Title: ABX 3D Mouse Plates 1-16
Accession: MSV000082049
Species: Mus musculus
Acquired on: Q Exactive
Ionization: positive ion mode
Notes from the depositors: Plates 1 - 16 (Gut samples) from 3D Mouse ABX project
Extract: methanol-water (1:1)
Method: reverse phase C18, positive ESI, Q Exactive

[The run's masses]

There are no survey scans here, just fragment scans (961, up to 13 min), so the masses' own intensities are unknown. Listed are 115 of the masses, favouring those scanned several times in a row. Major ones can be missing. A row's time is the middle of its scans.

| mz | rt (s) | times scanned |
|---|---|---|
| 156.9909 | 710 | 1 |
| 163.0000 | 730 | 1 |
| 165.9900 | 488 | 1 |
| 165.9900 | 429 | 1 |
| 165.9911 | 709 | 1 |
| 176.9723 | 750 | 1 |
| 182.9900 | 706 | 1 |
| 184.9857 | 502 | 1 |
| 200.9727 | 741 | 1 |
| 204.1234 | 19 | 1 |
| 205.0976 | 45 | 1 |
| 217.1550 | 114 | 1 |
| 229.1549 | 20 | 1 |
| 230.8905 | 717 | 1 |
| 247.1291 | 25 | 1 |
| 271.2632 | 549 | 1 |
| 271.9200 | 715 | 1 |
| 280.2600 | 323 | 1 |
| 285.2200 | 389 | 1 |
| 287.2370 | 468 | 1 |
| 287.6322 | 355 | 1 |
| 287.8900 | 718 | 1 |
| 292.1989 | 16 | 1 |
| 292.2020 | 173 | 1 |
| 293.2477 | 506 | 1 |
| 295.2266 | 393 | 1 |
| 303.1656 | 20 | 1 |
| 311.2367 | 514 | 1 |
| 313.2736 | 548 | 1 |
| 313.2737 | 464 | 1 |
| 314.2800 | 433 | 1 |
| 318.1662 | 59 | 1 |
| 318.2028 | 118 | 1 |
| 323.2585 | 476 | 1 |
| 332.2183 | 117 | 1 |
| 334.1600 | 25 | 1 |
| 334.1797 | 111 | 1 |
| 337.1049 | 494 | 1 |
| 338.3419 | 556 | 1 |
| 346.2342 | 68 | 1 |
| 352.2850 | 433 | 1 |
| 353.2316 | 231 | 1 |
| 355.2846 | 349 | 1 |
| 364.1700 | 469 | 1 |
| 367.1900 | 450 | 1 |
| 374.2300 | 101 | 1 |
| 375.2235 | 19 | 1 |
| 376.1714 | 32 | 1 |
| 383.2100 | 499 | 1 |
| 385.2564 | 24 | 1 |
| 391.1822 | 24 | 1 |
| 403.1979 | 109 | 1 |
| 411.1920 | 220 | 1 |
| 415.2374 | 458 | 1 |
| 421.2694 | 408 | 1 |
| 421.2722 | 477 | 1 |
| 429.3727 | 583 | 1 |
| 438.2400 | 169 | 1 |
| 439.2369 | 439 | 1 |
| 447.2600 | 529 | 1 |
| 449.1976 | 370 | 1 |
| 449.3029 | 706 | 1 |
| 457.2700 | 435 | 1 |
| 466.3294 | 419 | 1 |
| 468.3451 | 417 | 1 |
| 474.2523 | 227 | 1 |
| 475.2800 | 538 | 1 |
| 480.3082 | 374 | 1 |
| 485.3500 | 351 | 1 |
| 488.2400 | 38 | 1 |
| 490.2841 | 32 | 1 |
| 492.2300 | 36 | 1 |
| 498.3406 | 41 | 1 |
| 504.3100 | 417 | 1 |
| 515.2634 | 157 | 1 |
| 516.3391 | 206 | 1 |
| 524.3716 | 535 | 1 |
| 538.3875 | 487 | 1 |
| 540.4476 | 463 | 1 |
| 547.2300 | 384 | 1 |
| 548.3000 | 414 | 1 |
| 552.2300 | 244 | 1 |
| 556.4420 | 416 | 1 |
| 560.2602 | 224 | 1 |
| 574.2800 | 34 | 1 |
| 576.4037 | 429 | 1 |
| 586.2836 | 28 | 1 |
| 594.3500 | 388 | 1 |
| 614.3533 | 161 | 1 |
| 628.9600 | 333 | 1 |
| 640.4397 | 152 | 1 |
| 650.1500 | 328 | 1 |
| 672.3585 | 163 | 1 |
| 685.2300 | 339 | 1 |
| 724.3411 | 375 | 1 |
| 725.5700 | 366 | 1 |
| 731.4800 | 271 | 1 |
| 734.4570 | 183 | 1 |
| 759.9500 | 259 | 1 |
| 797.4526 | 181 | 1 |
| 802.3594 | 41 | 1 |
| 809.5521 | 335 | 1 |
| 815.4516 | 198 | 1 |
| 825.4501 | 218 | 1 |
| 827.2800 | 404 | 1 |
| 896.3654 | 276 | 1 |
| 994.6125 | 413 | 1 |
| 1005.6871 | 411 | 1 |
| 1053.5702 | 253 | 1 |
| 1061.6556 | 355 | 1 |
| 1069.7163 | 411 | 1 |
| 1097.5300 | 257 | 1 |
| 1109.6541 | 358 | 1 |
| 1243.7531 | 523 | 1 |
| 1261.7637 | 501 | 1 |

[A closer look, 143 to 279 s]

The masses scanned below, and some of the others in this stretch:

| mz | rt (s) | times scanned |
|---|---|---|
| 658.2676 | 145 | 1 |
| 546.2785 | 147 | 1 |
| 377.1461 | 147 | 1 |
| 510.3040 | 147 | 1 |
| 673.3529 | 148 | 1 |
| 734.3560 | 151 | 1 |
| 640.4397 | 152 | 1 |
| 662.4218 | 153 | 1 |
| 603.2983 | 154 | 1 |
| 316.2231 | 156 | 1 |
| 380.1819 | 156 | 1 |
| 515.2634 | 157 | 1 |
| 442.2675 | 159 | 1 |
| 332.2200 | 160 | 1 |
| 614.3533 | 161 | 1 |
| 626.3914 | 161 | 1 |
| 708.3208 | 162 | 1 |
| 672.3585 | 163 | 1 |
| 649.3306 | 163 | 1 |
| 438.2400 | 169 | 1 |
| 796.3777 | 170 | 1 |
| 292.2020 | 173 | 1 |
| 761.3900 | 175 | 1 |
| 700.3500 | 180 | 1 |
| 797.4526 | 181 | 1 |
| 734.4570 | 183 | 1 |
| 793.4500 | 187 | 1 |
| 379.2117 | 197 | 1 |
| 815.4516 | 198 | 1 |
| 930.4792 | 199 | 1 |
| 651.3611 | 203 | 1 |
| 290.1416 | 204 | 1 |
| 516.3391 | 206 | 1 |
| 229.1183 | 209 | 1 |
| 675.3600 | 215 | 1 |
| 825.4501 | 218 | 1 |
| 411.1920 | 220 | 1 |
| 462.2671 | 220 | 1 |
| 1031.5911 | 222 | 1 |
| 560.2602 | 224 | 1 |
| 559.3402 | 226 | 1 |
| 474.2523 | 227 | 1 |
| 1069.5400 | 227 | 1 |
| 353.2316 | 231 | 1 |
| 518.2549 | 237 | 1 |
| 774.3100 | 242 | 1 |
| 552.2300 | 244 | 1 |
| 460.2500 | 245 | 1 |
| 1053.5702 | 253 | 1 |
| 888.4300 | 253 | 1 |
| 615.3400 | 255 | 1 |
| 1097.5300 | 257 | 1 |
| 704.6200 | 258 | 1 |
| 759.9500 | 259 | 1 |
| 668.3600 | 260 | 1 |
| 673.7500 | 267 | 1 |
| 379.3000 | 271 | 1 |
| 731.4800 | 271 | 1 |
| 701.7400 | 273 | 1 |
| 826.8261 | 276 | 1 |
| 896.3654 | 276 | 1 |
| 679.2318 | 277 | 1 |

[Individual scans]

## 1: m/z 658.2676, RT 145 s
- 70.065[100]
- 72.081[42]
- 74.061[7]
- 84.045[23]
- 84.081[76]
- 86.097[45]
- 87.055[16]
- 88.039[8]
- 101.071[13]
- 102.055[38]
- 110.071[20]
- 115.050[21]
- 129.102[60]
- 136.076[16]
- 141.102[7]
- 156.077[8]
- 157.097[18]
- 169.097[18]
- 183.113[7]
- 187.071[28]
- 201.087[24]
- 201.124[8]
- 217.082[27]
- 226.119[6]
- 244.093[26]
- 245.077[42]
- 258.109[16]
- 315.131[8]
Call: By mass alone: 169.097 C8H13N2O2+, 157.097 C7H13N2O2+, 156.077 C6H10N3O2+, 141.102 C7H13N2O+, 136.076 C8H10NO+, 129.102 C6H13N2O+, 115.050 C4H7N2O2+, 110.071 C5H8N3+, 102.055 C4H8NO2+, 101.071 C4H9N2O+, 88.039 C3H6NO2+, 87.055 C3H7N2O+, 86.097 C5H12N+, 84.081 C5H10N+, 84.045 C4H6NO+, 74.061 C3H8NO+, 72.081 C4H10N+, 70.065 C4H8N+. Possible markers: 136.076 (tyrosine immonium), 110.071 (histidine immonium), 86.097 (leucine or isoleucine immonium). Formula candidates: C25H44N3O17+ 0.19. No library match.

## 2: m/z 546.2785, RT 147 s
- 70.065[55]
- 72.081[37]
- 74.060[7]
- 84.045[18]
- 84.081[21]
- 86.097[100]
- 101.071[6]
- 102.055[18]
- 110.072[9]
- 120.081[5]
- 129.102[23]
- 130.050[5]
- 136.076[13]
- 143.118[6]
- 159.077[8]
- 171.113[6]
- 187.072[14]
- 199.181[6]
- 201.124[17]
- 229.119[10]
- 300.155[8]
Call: C23H40N5O10+; most likely C23H39N5O10 as [M+H]+. No structure assigned. This scan alone may not settle the call. Estimated probability 0.72.
Peak assignments: 70.065: C4H8N+; 72.081: C4H10N+; 74.060: C3H8NO+; 84.045: C4H6NO+; 84.081: C5H10N+; 86.097: C5H12N+; 101.071: C4H9N2O+; 102.055: C4H8NO2+; 110.072: C5H8N3+; 120.081: C8H10N+; 129.102: C6H13N2O+; 130.050: C5H8NO3+; 136.076: C8H10NO+; 143.118: C7H15N2O+; 159.077: C6H11N2O3+; 171.113: C8H15N2O2+; 187.072: C7H11N2O4+; 199.181: C11H23N2O+; 201.124: C9H17N2O3+; 229.119: C10H17N2O4+; 300.155: C13H22N3O5+

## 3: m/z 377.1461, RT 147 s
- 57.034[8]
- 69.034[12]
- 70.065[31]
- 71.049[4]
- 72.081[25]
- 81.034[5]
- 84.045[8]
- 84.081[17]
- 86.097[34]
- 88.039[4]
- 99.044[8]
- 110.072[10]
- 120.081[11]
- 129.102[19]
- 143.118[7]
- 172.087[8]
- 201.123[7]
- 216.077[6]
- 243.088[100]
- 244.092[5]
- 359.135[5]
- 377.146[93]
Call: [M+H]+ of C17H20N4O6, probably Riboflavin, Cc1cc2nc3c(=O)[nH]c(=O)nc-3n(CC(O)C(O)C(O)CO)c2cc1C. Estimated probability 0.88. Class: Pteridines and derivatives.
Peak assignments: 57.034: C3H5O+; 69.034: C4H5O+; 70.065: C4H8N+; 71.049: C4H7O+; 72.081: C4H10N+; 81.034: C5H5O+; 84.045: C4H6NO+; 84.081: C5H10N+; 86.097: C5H12N+; 88.039: C3H6NO2+; 99.044: C5H7O2+; 110.072: C5H8N3+; 120.081: C8H10N+; 129.102: C6H13N2O+; 143.118: C7H15N2O+; 172.087: C10H10N3+; 201.123: C9H17N2O3+; 216.077: C11H10N3O2+; 243.088: C12H11N4O2+ (piece *n1c2nc(=O)[nH]c(=O)c-2nc2cc(C)c(C)cc21); 359.135: C17H19N4O5+; 377.146: precursor
Ranked candidates for C17H20N4O6 [M+H]+: Riboflavin, Cc1cc2nc3c(=O)[nH]c(=O)nc-3n(CC(O)C(O)C(O)CO)c2cc1C: 0.88; not listed: 0.12

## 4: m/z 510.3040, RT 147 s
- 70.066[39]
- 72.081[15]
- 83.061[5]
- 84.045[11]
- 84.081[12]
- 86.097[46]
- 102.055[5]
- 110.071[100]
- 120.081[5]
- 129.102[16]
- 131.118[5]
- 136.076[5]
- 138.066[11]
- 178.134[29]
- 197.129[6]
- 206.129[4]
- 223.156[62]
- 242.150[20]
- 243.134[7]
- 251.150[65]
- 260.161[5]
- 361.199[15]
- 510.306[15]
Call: C23H40N7O6+; most likely C23H39N7O6 as [M+H]+. No structure assigned. Estimated probability 0.76.
Peak assignments: 70.066: C4H8N+; 72.081: C4H10N+; 83.061: C4H7N2+; 84.045: C4H6NO+; 84.081: C5H10N+; 86.097: C5H12N+; 102.055: C4H8NO2+; 110.071: C5H8N3+; 120.081: C8H10N+; 129.102: C6H13N2O+; 131.118: C6H15N2O+; 136.076: C8H10NO+; 138.066: C6H8N3O+; 178.134: C10H16N3+; 197.129: C10H17N2O2+; 206.129: C11H16N3O+; 223.156: C11H19N4O+; 242.150: C11H20N3O3+; 243.134: C11H19N2O4+; 251.150: C12H19N4O2+; 260.161: C11H22N3O4+; 361.199: C17H25N6O3+; 510.306: precursor

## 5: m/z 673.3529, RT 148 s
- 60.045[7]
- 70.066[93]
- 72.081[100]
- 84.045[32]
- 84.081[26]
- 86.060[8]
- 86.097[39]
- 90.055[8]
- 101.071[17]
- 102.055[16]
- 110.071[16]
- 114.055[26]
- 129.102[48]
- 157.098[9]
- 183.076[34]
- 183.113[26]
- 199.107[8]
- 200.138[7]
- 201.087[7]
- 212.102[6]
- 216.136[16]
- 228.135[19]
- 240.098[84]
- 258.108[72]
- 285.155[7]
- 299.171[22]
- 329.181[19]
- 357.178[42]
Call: C28H49N8O11+; most likely C28H48N8O11 as [M+H]+. No structure assigned. Estimated probability 0.70.
Peak assignments: 60.045: C2H6NO+; 70.066: C4H8N+; 72.081: C4H10N+; 84.045: C4H6NO+; 84.081: C5H10N+; 86.060: C4H8NO+; 86.097: C5H12N+; 90.055: C3H8NO2+; 101.071: C4H9N2O+; 102.055: C4H8NO2+; 110.071: C5H8N3+; 114.055: C5H8NO2+; 129.102: C6H13N2O+; 157.098: C7H13N2O2+; 183.076: C8H11N2O3+; 183.113: C9H15N2O2+; 199.107: C9H15N2O3+; 201.087: C8H13N2O4+; 228.135: C10H18N3O3+; 240.098: C10H14N3O4+; 258.108: C10H16N3O5+

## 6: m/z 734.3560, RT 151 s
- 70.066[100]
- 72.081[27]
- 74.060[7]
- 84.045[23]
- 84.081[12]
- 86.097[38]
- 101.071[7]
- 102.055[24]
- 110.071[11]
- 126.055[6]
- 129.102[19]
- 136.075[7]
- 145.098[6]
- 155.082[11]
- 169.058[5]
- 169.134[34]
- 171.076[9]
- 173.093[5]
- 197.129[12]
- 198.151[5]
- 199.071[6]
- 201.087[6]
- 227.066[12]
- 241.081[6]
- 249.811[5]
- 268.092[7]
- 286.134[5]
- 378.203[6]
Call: Best ion formula, uncertain: C30H52N7O14+. This scan alone may not settle the call. Estimated probability 0.80.
Peak assignments: 70.066: C4H8N+; 72.081: C4H10N+; 74.060: C3H8NO+; 84.045: C4H6NO+; 84.081: C5H10N+; 86.097: C5H12N+; 101.071: C4H9N2O+; 102.055: C4H8NO2+; 110.071: C5H8N3+; 126.055: C6H8NO2+; 129.102: C6H13N2O+; 136.075: C8H10NO+; 145.098: C6H13N2O2+; 155.082: C7H11N2O2+; 169.134: C9H17N2O+; 171.076: C7H11N2O3+; 173.093: C7H13N2O3+; 197.129: C10H17N2O2+; 199.071: C8H11N2O4+; 201.087: C8H13N2O4+; 227.066: C9H11N2O5+; 241.081: C10H13N2O5+; 286.134: C19H16N3+

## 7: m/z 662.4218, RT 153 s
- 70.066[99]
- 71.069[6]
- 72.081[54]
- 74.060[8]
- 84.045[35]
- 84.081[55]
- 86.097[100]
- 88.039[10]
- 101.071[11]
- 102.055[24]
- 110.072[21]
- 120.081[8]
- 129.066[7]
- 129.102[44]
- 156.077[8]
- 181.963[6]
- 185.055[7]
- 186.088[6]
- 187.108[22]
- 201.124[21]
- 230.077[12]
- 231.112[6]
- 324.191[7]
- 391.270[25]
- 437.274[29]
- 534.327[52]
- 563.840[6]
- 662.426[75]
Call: By mass alone: 156.077 C6H10N3O2+, 129.102 C6H13N2O+, 129.066 C5H9N2O2+, 120.081 C8H10N+, 110.072 C5H8N3+, 102.055 C4H8NO2+, 101.071 C4H9N2O+, 88.039 C3H6NO2+, 86.097 C5H12N+, 84.081 C5H10N+, 84.045 C4H6NO+, 74.060 C3H8NO+, 72.081 C4H10N+, 70.066 C4H8N+. Possible markers: 110.072 (histidine immonium), 86.097 (leucine or isoleucine immonium), 84.081 (lysine or pipecolate immonium). Formula: undetermined. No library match.

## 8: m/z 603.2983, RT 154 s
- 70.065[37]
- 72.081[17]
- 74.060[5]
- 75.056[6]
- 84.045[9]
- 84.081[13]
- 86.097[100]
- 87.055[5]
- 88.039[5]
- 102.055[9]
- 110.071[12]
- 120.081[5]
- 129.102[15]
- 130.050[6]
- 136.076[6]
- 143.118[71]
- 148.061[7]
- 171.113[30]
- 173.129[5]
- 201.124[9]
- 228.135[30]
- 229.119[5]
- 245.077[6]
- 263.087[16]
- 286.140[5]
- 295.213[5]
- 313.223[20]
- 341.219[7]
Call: Best ion formula, uncertain: C25H43N6O11+. Estimated probability 0.71.
Peak assignments: 70.065: C4H8N+; 72.081: C4H10N+; 74.060: C3H8NO+; 75.056: C2H7N2O+; 84.045: C4H6NO+; 84.081: C5H10N+; 86.097: C5H12N+; 87.055: C3H7N2O+; 88.039: C3H6NO2+; 102.055: C4H8NO2+; 110.071: C5H8N3+; 120.081: C8H10N+; 129.102: C6H13N2O+; 130.050: C5H8NO3+; 136.076: C8H10NO+; 143.118: C7H15N2O+; 148.061: C5H10NO4+; 171.113: C8H15N2O2+; 173.129: C8H17N2O2+; 201.124: C9H17N2O3+; 228.135: C10H18N3O3+; 229.119: C10H17N2O4+; 245.077: C9H13N2O6+; 263.087: C9H15N2O7+; 286.140: C12H20N3O5+; 313.223: C15H29N4O3+; 341.219: C16H29N4O4+

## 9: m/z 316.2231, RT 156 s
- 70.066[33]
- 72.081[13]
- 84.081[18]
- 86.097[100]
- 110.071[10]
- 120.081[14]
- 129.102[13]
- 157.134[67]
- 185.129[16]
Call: Tentatively Ala-Leu-Ile, CCC(C)C(NC(=O)C(CC(C)C)NC(=O)C(C)N)C(=O)O or a related isomer (C15H29N3O4, [M+H]+). Estimated probability 0.51.
Peak assignments: 70.066: C4H8N+; 72.081: C4H10N+; 84.081: C5H10N+; 86.097: C5H12N+; 110.071: C5H8N3+; 120.081: C8H10N+; 129.102: C6H13N2O+; 157.134: C8H17N2O+; 185.129: C9H17N2O2+

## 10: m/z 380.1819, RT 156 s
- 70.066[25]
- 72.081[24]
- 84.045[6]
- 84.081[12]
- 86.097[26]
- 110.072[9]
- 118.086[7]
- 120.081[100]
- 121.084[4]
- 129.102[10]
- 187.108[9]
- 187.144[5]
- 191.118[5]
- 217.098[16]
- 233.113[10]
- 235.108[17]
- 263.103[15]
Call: Tentatively Phe-Asp-Val, CC(C)C(NC(=O)C(CC(=O)O)NC(=O)C(N)Cc1ccccc1)C(=O)O or a related isomer (C18H25N3O6, [M+H]+). Estimated probability 0.67. Class: Carboxylic acids and derivatives.
Peak assignments: 70.066: C4H8N+; 72.081: C4H10N+; 84.045: C4H6NO+; 84.081: C5H10N+; 86.097: C5H12N+; 110.072: C5H8N3+; 118.086: C5H12NO2+; 120.081: C8H10N+; 129.102: C6H13N2O+; 187.108: C8H15N2O3+; 187.144: C9H19N2O2+; 191.118: C11H15N2O+; 217.098: C12H13N2O2+; 233.113: C9H17N2O5+; 235.108: C12H15N2O3+; 263.103: C13H15N2O4+

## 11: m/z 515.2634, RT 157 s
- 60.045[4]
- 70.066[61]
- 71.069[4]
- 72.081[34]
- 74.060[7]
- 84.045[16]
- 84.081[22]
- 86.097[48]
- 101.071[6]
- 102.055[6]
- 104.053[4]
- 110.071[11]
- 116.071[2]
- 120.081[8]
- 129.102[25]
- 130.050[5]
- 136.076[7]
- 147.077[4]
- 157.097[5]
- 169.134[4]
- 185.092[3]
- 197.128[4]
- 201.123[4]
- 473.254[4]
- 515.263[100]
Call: C28H36N4NaO4+; most likely C28H36N4O4 as [M+Na]+. No structure assigned. Another ion of the same compound would help confirm this. Estimated probability 0.79.
Peak assignments: 60.045: C2H6NO+; 70.066: C4H8N+; 72.081: C4H10N+; 74.060: C3H8NO+; 84.045: C4H6NO+; 84.081: C5H10N+; 86.097: C5H12N+; 101.071: C4H9N2O+; 102.055: C4H8NO2+; 110.071: C5H8N3+; 116.071: C5H10NO2+; 120.081: C8H10N+; 129.102: C6H13N2O+; 130.050: C5H8NO3+; 136.076: C8H10NO+; 147.077: C5H11N2O3+; 157.097: C7H13N2O2+; 169.134: C9H17N2O+; 185.092: C8H13N2O3+; 197.128: C10H17N2O2+; 201.123: C9H17N2O3+; 473.254: C26H34N4NaO3+; 515.263: precursor

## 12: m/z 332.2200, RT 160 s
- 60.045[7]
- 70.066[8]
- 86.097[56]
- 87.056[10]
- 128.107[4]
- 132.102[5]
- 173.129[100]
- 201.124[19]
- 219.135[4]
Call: C15H30N3O5+; most likely C15H29N3O5 as [M+H]+. No structure assigned. Estimated probability 0.99. Class: Carboxylic acids and derivatives.
Peak assignments: 60.045: C2H6NO+; 70.066: C4H8N+; 86.097: C5H12N+; 87.056: C3H7N2O+; 128.107: C7H14NO+; 132.102: C6H14NO2+; 173.129: C8H17N2O2+; 201.124: C9H17N2O3+; 219.135: C9H19N2O4+
Ranked candidates for C15H29N3O5 [M+H]+: Ser-Ile-Ile, CCC(C)C(NC(=O)C(NC(=O)C(N)CO)C(C)CC)C(=O)O: 0.16; Ser-Ile-Leu, CCC(C)C(NC(=O)C(N)CO)C(=O)NC(CC(C)C)C(=O)O: 0.10; Ser-Leu-Leu, CC(C)CC(NC(=O)C(CC(C)C)NC(=O)C(N)CO)C(=O)O: 0.04; Ser-Leu-Ile, CCC(C)C(NC(=O)C(CC(C)C)NC(=O)C(N)CO)C(=O)O: 0.04; not listed: 0.66

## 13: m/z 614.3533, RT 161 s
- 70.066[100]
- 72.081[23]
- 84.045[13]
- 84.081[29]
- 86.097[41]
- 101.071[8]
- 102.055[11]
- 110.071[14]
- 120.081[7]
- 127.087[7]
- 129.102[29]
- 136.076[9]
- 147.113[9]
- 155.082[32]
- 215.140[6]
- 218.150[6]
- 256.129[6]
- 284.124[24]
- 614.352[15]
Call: Best ion formula, uncertain: C27H48N7O9+. Estimated probability 0.70.
Peak assignments: 70.066: C4H8N+; 72.081: C4H10N+; 84.045: C4H6NO+; 84.081: C5H10N+; 86.097: C5H12N+; 101.071: C4H9N2O+; 102.055: C4H8NO2+; 110.071: C5H8N3+; 120.081: C8H10N+; 127.087: C6H11N2O+; 129.102: C6H13N2O+; 136.076: C8H10NO+; 147.113: C6H15N2O2+; 155.082: C7H11N2O2+; 215.140: C10H19N2O3+; 218.150: C9H20N3O3+; 256.129: C11H18N3O4+; 284.124: C12H18N3O5+; 614.352: precursor

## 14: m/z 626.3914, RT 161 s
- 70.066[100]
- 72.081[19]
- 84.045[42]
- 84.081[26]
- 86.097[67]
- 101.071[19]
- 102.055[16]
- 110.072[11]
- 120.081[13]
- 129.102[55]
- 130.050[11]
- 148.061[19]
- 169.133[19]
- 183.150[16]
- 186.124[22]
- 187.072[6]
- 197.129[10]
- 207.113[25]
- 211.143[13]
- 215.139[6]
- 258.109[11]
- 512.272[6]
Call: By mass alone: 148.061 C5H10NO4+, 130.050 C5H8NO3+, 129.102 C6H13N2O+, 120.081 C8H10N+, 110.072 C5H8N3+, 102.055 C4H8NO2+, 101.071 C4H9N2O+, 86.097 C5H12N+, 84.081 C5H10N+, 84.045 C4H6NO+, 72.081 C4H10N+, 70.066 C4H8N+. Possible markers: 86.097 (leucine or isoleucine immonium), 84.081 (lysine or pipecolate immonium), 84.045 (glutamate or glutamine fragment). Formula candidates: C34H52N5O6+ 0.14. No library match.

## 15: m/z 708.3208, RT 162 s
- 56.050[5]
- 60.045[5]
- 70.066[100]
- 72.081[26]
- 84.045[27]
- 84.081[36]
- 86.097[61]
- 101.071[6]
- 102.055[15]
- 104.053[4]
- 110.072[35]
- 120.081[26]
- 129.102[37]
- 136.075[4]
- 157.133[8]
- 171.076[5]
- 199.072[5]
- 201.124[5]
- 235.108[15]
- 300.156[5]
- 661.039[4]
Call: C31H46N7O12+; most likely C31H45N7O12 as [M+H]+. No structure assigned. This scan alone may not settle the call. Estimated probability 0.88.
Peak assignments: 56.050: C3H6N+; 60.045: C2H6NO+; 70.066: C4H8N+; 72.081: C4H10N+; 84.045: C4H6NO+; 84.081: C5H10N+; 86.097: C5H12N+; 101.071: C4H9N2O+; 102.055: C4H8NO2+; 110.072: C5H8N3+; 120.081: C8H10N+; 129.102: C6H13N2O+; 136.075: C8H10NO+; 157.133: C8H17N2O+; 171.076: C7H11N2O3+; 199.072: C8H11N2O4+; 201.124: C9H17N2O3+; 235.108: C12H15N2O3+

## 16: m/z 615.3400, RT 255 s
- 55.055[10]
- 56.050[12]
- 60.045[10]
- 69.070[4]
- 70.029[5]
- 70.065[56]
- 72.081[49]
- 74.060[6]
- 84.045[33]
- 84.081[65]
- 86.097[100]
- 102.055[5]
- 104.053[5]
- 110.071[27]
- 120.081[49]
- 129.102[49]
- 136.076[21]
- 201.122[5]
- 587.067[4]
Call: By mass alone: 136.076 C8H10NO+, 129.102 C6H13N2O+, 120.081 C8H10N+, 110.071 C5H8N3+, 86.097 C5H12N+, 84.081 C5H10N+, 84.045 C4H6NO+, 74.060 C3H8NO+, 72.081 C4H10N+, 70.065 C4H8N+, 60.045 C2H6NO+, 56.050 C3H6N+, 55.055 C4H7+. Possible markers: 136.076 (tyrosine immonium), 120.081 (phenylalanine immonium), 110.071 (histidine immonium). Formula: undetermined. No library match.

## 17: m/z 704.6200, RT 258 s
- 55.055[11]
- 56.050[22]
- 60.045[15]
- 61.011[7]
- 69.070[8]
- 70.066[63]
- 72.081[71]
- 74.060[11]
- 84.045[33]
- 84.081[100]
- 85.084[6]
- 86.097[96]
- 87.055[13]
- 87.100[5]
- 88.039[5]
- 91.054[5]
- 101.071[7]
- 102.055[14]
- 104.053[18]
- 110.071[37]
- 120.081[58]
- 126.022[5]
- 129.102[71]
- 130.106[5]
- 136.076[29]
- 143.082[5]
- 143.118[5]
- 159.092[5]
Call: By mass alone: 159.092 C10H11N2+, 143.118 C7H15N2O+, 136.076 C8H10NO+, 129.102 C6H13N2O+, 120.081 C8H10N+, 110.071 C5H8N3+, 102.055 C4H8NO2+, 101.071 C4H9N2O+, 91.054 C7H7+, 87.055 C3H7N2O+, 86.097 C5H12N+, 84.081 C5H10N+, 84.045 C4H6NO+, 74.060 C3H8NO+, 72.081 C4H10N+, 70.066 C4H8N+, 69.070 C5H9+, 60.045 C2H6NO+, 56.050 C3H6N+, 55.055 C4H7+. Possible markers: 136.076 (tyrosine immonium), 120.081 (phenylalanine immonium), 110.071 (histidine immonium). Formula: undetermined. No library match.

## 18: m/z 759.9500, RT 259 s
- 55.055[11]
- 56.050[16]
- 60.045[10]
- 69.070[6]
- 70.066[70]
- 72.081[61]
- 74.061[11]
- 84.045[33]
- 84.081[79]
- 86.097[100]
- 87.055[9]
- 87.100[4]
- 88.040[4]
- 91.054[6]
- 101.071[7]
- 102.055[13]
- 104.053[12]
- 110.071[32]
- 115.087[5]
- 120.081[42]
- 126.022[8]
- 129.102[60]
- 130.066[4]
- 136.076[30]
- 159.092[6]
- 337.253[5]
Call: By mass alone: 159.092 C10H11N2+, 136.076 C8H10NO+, 129.102 C6H13N2O+, 120.081 C8H10N+, 110.071 C5H8N3+, 102.055 C4H8NO2+, 101.071 C4H9N2O+, 91.054 C7H7+, 87.055 C3H7N2O+, 86.097 C5H12N+, 84.081 C5H10N+, 84.045 C4H6NO+, 74.061 C3H8NO+, 72.081 C4H10N+, 70.066 C4H8N+, 69.070 C5H9+, 60.045 C2H6NO+, 56.050 C3H6N+, 55.055 C4H7+. Possible markers: 136.076 (tyrosine immonium), 120.081 (phenylalanine immonium), 110.071 (histidine immonium). Formula: undetermined. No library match.

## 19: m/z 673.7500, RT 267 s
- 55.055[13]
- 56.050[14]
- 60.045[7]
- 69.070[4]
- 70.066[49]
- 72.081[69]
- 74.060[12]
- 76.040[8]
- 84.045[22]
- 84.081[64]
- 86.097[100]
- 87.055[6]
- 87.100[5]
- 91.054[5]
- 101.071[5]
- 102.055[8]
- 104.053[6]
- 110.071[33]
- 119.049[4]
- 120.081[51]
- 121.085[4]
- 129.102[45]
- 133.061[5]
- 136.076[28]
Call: By mass alone: 136.076 C8H10NO+, 129.102 C6H13N2O+, 120.081 C8H10N+, 110.071 C5H8N3+, 102.055 C4H8NO2+, 101.071 C4H9N2O+, 87.055 C3H7N2O+, 86.097 C5H12N+, 84.081 C5H10N+, 84.045 C4H6NO+, 76.040 C2H6NO2+, 74.060 C3H8NO+, 72.081 C4H10N+, 70.066 C4H8N+, 60.045 C2H6NO+, 56.050 C3H6N+, 55.055 C4H7+. Possible markers: 136.076 (tyrosine immonium), 120.081 (phenylalanine immonium), 110.071 (histidine immonium). Formula: undetermined. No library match.

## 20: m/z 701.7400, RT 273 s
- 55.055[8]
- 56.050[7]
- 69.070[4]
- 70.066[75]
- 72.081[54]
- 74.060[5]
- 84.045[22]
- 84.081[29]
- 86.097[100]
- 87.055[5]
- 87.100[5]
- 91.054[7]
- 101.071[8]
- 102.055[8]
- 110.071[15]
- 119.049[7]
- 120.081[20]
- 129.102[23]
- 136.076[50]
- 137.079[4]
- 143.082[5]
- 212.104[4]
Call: By mass alone: 143.082 C6H11N2O2+, 136.076 C8H10NO+, 129.102 C6H13N2O+, 120.081 C8H10N+, 110.071 C5H8N3+, 102.055 C4H8NO2+, 101.071 C4H9N2O+, 91.054 C7H7+, 86.097 C5H12N+, 84.081 C5H10N+, 84.045 C4H6NO+, 74.060 C3H8NO+, 72.081 C4H10N+, 70.066 C4H8N+, 56.050 C3H6N+, 55.055 C4H7+. Possible markers: 136.076 (tyrosine immonium), 120.081 (phenylalanine immonium), 86.097 (leucine or isoleucine immonium). Formula candidates: C46H93N4+ 0.10. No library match.

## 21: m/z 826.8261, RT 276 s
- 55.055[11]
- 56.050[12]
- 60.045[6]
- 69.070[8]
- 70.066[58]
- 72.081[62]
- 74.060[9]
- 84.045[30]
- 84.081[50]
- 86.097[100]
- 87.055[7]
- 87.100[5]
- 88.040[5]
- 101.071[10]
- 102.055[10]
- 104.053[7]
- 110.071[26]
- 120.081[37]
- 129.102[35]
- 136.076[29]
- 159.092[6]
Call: By mass alone: 159.092 C10H11N2+, 136.076 C8H10NO+, 129.102 C6H13N2O+, 120.081 C8H10N+, 110.071 C5H8N3+, 102.055 C4H8NO2+, 101.071 C4H9N2O+, 87.055 C3H7N2O+, 86.097 C5H12N+, 84.081 C5H10N+, 84.045 C4H6NO+, 74.060 C3H8NO+, 72.081 C4H10N+, 70.066 C4H8N+, 69.070 C5H9+, 60.045 C2H6NO+, 56.050 C3H6N+, 55.055 C4H7+. Possible markers: 136.076 (tyrosine immonium), 120.081 (phenylalanine immonium), 110.071 (histidine immonium). Formula: undetermined. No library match.

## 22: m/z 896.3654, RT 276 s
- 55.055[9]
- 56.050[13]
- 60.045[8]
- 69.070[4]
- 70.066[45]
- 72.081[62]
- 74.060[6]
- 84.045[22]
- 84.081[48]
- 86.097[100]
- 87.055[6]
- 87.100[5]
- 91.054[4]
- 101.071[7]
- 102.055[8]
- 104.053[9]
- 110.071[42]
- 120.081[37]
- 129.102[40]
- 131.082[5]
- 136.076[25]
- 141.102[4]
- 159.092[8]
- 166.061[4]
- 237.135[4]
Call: By mass alone: 159.092 C10H11N2+, 136.076 C8H10NO+, 131.082 C5H11N2O2+, 129.102 C6H13N2O+, 120.081 C8H10N+, 110.071 C5H8N3+, 102.055 C4H8NO2+, 101.071 C4H9N2O+, 87.055 C3H7N2O+, 86.097 C5H12N+, 84.081 C5H10N+, 84.045 C4H6NO+, 74.060 C3H8NO+, 72.081 C4H10N+, 70.066 C4H8N+, 60.045 C2H6NO+, 56.050 C3H6N+, 55.055 C4H7+. Possible markers: 136.076 (tyrosine immonium), 120.081 (phenylalanine immonium), 110.071 (histidine immonium). Formula: undetermined. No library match.

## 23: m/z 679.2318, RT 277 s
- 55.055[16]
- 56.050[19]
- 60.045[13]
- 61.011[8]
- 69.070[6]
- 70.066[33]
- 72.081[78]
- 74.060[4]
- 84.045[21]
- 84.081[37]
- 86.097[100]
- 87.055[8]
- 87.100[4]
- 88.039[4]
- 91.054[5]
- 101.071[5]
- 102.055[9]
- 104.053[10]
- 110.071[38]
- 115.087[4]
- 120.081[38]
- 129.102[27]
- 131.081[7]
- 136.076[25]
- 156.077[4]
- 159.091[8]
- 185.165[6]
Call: By mass alone: 159.091 C10H11N2+, 136.076 C8H10NO+, 131.081 C5H11N2O2+, 129.102 C6H13N2O+, 120.081 C8H10N+, 110.071 C5H8N3+, 102.055 C4H8NO2+, 91.054 C7H7+, 87.055 C3H7N2O+, 86.097 C5H12N+, 84.081 C5H10N+, 84.045 C4H6NO+, 72.081 C4H10N+, 70.066 C4H8N+, 69.070 C5H9+, 60.045 C2H6NO+, 56.050 C3H6N+, 55.055 C4H7+. Possible markers: 136.076 (tyrosine immonium), 120.081 (phenylalanine immonium), 110.071 (histidine immonium). Formula candidates: C27H43N4O12S2+ 0.12; C35H39N2O10S+ 0.09. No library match.

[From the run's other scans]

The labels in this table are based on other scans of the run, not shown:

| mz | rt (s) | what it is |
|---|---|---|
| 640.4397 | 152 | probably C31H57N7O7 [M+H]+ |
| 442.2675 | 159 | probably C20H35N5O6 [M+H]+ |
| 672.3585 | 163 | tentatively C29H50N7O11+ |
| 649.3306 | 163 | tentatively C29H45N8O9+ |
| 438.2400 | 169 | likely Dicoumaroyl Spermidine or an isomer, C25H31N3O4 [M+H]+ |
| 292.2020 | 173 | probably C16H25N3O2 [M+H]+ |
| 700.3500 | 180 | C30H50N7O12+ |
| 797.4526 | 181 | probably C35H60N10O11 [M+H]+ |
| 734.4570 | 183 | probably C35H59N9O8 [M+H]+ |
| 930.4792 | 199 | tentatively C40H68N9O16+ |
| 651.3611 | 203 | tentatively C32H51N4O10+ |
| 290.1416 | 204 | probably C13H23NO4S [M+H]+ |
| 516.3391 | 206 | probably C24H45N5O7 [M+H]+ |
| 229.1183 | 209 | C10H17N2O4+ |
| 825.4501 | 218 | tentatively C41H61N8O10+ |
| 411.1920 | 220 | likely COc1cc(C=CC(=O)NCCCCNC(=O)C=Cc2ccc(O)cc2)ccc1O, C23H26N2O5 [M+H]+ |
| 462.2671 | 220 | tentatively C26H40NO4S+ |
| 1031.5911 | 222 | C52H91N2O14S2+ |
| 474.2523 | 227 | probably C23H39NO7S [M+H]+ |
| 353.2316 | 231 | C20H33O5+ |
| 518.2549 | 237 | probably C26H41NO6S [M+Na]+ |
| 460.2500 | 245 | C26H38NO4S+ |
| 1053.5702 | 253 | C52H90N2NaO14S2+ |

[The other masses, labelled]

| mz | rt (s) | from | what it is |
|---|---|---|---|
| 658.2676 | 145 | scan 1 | no label |
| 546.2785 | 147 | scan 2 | probably C23H39N5O10 [M+H]+ |
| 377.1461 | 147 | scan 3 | likely Riboflavin, C17H20N4O6 [M+H]+ |
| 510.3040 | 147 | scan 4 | probably C23H39N7O6 [M+H]+ |
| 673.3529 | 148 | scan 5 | probably C28H48N8O11 [M+H]+ |
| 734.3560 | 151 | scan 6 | tentatively C30H52N7O14+ |
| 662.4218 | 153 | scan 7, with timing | probably [M+Na]+ of the molecule that gives 640.4397 (C31H57N7O7) |
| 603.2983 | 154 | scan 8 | tentatively C25H43N6O11+ |
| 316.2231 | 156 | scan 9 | tentatively Ala-Leu-Ile or an isomer, C15H29N3O4 [M+H]+ |
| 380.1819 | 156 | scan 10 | tentatively Phe-Asp-Val or an isomer, C18H25N3O6 [M+H]+ |
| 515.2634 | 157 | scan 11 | probably C28H36N4O4 [M+Na]+ |
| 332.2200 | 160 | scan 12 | probably C15H29N3O5 [M+H]+ |
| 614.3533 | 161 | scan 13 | tentatively C27H48N7O9+ |
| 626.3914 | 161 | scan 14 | no label |
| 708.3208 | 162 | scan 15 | probably C31H45N7O12 [M+H]+ |
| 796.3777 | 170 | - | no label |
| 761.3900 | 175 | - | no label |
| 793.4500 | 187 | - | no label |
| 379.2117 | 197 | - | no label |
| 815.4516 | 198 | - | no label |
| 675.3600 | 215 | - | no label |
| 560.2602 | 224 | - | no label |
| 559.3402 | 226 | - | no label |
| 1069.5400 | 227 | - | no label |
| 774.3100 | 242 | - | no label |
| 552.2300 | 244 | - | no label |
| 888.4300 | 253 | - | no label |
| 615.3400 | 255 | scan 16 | no label |
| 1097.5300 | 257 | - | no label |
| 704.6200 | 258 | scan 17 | no label |
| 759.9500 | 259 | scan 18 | no label |
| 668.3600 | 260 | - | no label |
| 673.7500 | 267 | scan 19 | no label |
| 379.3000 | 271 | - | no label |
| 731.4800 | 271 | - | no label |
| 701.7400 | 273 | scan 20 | no label |
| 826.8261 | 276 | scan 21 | no label |
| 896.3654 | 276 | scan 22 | no label |
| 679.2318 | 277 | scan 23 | no label |

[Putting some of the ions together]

- At 152 s, 2 masses probably come from one molecule, C31H57N7O7: 640.4397 [M+H]+ and 662.4218 [M+Na]+.